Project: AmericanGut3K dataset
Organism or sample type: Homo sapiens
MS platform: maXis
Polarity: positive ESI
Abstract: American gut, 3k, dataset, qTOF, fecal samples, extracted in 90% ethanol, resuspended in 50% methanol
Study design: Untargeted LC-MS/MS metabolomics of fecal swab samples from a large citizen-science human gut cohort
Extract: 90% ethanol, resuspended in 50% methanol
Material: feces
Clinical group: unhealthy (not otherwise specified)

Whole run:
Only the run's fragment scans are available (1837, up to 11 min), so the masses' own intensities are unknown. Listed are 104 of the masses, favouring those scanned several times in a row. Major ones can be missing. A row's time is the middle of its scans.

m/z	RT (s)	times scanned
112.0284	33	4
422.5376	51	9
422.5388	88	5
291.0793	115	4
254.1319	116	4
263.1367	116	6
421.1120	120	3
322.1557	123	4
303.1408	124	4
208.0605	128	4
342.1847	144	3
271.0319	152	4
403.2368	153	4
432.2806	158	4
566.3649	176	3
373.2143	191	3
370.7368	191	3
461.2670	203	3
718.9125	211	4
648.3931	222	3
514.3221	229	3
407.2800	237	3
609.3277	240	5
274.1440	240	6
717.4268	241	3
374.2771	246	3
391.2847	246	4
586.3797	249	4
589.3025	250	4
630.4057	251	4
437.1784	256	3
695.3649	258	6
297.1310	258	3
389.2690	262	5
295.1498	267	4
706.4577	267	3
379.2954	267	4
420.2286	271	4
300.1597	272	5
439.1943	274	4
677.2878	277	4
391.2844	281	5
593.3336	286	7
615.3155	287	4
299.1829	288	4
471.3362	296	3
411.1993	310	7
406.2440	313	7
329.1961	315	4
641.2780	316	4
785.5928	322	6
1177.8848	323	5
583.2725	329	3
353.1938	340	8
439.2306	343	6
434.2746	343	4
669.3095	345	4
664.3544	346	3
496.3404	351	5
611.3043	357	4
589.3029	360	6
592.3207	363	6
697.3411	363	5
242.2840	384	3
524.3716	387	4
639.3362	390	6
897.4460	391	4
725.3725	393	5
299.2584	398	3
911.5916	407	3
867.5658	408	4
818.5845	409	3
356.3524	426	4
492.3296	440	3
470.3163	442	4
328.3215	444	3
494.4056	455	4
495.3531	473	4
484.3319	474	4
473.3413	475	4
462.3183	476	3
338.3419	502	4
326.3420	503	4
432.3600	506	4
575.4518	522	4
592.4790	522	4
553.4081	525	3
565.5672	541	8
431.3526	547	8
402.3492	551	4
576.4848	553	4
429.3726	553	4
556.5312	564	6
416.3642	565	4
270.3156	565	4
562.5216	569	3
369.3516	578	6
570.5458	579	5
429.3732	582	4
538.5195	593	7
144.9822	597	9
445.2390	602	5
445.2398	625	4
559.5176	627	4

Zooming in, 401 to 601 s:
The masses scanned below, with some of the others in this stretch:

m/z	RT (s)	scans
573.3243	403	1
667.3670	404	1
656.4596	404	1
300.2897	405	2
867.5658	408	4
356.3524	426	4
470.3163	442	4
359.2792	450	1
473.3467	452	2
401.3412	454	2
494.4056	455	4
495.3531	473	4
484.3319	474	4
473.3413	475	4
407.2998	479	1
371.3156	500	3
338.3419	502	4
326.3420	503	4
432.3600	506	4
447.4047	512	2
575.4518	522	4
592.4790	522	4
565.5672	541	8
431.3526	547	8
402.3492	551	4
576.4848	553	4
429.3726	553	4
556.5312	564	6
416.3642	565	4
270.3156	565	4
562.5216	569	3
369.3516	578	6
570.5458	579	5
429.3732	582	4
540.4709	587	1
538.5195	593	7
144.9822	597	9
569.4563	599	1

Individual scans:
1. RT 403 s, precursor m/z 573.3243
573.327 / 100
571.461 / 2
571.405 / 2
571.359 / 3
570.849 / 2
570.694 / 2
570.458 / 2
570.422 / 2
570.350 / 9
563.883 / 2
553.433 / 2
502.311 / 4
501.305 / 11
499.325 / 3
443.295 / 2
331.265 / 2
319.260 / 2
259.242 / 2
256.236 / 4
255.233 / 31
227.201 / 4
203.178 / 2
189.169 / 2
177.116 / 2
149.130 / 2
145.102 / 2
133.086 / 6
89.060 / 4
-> By mass alone: 145.102 C11H13+, 89.060 C4H9O2+.

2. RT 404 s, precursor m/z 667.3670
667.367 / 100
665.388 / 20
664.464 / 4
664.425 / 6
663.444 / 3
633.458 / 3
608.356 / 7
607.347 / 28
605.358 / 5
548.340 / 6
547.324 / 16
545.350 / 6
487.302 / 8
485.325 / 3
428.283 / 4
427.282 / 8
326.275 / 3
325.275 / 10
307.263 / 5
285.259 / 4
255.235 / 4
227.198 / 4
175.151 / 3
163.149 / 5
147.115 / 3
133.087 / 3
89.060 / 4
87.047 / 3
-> Losses from the precursor: C2H4O2 to 607.347, C6H12O6 to 487.302. By mass alone: 163.149 C12H19+, 89.060 C4H9O2+.

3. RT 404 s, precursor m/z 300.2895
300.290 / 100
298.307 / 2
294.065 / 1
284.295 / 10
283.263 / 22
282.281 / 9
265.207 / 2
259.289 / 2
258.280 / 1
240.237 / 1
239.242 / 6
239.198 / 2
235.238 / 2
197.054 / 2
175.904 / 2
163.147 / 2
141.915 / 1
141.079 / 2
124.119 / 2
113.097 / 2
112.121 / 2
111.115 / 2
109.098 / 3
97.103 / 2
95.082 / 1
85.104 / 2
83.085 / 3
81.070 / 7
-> Composition C18H38NO2+; not identified further. (p = 1.00).
Peak formulas, by exact mass: 300.290 C18H38NO2+ precursor; 283.263 C18H35O2+ (loss of NH3); 258.280 C16H36NO+ (loss of C2H2O); 113.097 C7H13O+; 83.085 C6H11+; 81.070 C6H9+

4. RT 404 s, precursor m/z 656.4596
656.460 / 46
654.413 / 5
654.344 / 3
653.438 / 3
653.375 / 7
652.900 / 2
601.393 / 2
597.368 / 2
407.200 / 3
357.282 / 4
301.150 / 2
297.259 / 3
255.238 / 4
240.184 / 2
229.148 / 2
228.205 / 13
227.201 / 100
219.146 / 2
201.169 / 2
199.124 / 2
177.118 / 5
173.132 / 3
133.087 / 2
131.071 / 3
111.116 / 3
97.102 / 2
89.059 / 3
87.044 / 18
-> Ion formula probably C32H66NO12+. A better scan would help confirm this. (p = 0.78).
Peak formulas, by exact mass: 656.460 C32H66NO12+ precursor; 227.201 C14H27O2+; 87.044 C4H7O2+

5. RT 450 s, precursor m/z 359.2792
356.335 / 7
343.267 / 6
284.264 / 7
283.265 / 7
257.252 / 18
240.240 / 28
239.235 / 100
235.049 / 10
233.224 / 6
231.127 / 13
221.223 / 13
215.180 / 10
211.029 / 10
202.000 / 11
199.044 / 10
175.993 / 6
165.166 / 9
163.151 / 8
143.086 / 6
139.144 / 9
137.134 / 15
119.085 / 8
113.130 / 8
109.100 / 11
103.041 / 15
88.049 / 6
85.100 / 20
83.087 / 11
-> Ion formula probably C20H39O5+.

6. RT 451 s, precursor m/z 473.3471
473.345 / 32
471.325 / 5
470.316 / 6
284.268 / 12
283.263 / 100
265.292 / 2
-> Composition C26H49O7+; not identified further. This ion alone may not settle the call. (p = 0.93).
Peak formulas, by exact mass: 473.345 C26H49O7+ precursor; 283.263 C18H35O2+

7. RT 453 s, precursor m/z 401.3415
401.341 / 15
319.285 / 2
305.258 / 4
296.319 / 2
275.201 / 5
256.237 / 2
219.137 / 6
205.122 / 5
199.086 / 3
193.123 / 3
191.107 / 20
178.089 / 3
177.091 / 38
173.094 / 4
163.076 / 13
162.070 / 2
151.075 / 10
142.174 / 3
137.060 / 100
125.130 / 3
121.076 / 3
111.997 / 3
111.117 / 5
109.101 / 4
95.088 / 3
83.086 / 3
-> Composition C27H45O2+; not identified further. (p = 0.99). Likely class: Prenol lipids.
Peak formulas, by exact mass: 401.341 C27H45O2+ precursor; 275.201 C18H27O2+; 205.122 C13H17O2+; 191.107 C12H15O2+; 177.091 C11H13O2+; 163.076 C10H11O2+; 151.075 C9H11O2+; 137.060 C8H9O2+; 111.117 C8H15+

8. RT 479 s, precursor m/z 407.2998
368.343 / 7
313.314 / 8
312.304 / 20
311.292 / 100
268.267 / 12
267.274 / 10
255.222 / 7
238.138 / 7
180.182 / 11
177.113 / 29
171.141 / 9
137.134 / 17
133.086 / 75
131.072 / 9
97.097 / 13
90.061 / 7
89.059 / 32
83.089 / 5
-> Ion formula probably C21H43O7+. A better scan would help confirm this.

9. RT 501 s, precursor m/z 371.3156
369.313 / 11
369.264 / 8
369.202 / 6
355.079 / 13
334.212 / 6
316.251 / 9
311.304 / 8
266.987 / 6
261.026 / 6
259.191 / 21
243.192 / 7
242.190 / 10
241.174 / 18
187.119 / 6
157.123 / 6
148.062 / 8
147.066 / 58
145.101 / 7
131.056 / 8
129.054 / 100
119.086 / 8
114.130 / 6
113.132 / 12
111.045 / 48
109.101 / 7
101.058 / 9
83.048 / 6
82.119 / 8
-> Composition C22H43O4+; not identified further. (p = 0.99).
Peak formulas, by exact mass: 259.191 C14H27O4+; 157.123 C9H17O2+; 147.066 C6H11O4+; 145.101 C11H13+; 129.054 C6H9O3+; 119.086 C9H11+; 113.132 C8H17+; 109.101 C8H13+

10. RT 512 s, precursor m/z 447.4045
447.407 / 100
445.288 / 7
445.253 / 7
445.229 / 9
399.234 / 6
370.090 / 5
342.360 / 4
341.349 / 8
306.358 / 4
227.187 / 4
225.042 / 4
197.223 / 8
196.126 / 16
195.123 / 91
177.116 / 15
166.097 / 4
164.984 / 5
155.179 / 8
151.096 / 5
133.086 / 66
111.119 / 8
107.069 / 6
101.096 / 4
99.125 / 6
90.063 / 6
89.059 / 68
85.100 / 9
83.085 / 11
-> Likely formula C26H54O5 ([M+H]+, ion C26H55O5+). (p = 0.91).
Peak formulas, by exact mass: 447.407 C26H55O5+ precursor; 195.123 C8H19O5+; 155.179 C11H23+; 151.096 C6H15O4+; 101.096 C6H13O+; 83.085 C6H11+
Chance of each structure for C26H54O5 [M+H]+: 2-[2-[2-(2-octadecoxyethoxy)ethoxy]ethoxy]ethanol, CCCCCCCCCCCCCCCCCCOCCOCCOCCOCCO (49%); none of these (51%)

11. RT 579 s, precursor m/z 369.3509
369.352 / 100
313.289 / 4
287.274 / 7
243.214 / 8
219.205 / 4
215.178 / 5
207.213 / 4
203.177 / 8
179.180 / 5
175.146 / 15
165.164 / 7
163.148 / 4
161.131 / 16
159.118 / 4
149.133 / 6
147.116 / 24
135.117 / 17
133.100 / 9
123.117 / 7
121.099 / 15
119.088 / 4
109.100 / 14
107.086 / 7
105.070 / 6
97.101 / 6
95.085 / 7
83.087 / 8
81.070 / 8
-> Composition C27H45+; not identified further. (p = 1.00). Likely class: Steroids and steroid derivatives.
Peak formulas, by exact mass: 369.352 C27H45+ precursor; 313.289 C23H37+ (loss of C4H8); 287.274 C21H35+ (loss of C6H10); 179.180 C13H23+; 165.164 C12H21+; 163.148 C12H19+; 149.133 C11H17+; 147.116 C11H15+; 135.117 C10H15+; 123.117 C9H15+; 109.100 C8H13+; 107.086 C8H11+; 105.070 C8H9+; 97.101 C7H13+; 95.085 C7H11+; 83.087 C6H11+; 81.070 C6H9+

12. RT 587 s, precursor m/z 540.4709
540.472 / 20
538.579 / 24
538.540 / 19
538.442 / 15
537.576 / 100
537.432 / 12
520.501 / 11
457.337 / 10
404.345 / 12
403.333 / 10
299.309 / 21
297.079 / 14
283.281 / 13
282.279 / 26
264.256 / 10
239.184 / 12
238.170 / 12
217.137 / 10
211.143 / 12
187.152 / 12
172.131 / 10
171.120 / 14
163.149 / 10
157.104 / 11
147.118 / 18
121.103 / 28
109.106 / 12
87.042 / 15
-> By mass alone: 163.149 C12H19+.

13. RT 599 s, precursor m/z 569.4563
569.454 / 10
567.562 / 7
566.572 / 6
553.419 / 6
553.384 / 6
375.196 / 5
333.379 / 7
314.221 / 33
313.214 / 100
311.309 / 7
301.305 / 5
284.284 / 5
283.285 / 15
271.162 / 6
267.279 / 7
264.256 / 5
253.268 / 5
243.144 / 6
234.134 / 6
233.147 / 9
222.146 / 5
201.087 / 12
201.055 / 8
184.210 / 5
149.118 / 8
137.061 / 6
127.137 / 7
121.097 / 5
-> Ion formula probably C37H61O4+.

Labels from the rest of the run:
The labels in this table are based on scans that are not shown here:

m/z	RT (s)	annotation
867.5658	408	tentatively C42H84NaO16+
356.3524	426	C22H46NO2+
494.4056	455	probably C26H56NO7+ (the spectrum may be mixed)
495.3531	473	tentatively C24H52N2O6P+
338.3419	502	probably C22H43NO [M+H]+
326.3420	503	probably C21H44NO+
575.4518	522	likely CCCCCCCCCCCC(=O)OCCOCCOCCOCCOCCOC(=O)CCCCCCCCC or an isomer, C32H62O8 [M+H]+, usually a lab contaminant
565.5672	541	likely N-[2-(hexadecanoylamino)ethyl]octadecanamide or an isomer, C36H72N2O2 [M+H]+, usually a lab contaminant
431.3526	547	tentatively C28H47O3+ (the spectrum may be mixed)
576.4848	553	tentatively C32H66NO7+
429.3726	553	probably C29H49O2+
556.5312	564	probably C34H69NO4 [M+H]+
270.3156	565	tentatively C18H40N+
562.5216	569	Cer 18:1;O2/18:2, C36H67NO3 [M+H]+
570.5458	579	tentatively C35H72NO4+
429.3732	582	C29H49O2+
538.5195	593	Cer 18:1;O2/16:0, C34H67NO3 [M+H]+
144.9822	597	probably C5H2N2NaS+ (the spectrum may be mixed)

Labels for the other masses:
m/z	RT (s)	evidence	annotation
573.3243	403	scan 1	no label
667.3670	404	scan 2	no label
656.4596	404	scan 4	tentatively C32H66NO12+
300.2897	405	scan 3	C18H38NO2+
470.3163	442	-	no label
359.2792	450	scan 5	tentatively C20H39O5+
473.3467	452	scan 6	probably C26H49O7+
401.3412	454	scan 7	C27H45O2+
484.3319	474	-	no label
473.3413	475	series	likely an ethoxylated polymer, in a series with steps of C2H4O
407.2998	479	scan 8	tentatively C21H43O7+, in a PEG-type series, so probably a contaminant
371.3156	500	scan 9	C22H43O4+
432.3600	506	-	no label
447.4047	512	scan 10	probably C26H54O5 [M+H]+
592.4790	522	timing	probably [M+NH4]+ of the molecule that gives 575.4518 (C32H62O8), usually a lab contaminant
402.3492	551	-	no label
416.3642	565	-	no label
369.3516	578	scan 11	C27H45+
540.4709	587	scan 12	no label
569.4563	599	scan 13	tentatively C37H61O4+

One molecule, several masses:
- At 522 s, 2 masses probably come from one molecule, likely CCCCCCCCCCCC(=O)OCCOCCOCCOCCOCCOC(=O)CCCCCCCCC or an isomer (C32H62O8), usually a lab contaminant: 575.4518 [M+H]+ and 592.4790 [M+NH4]+.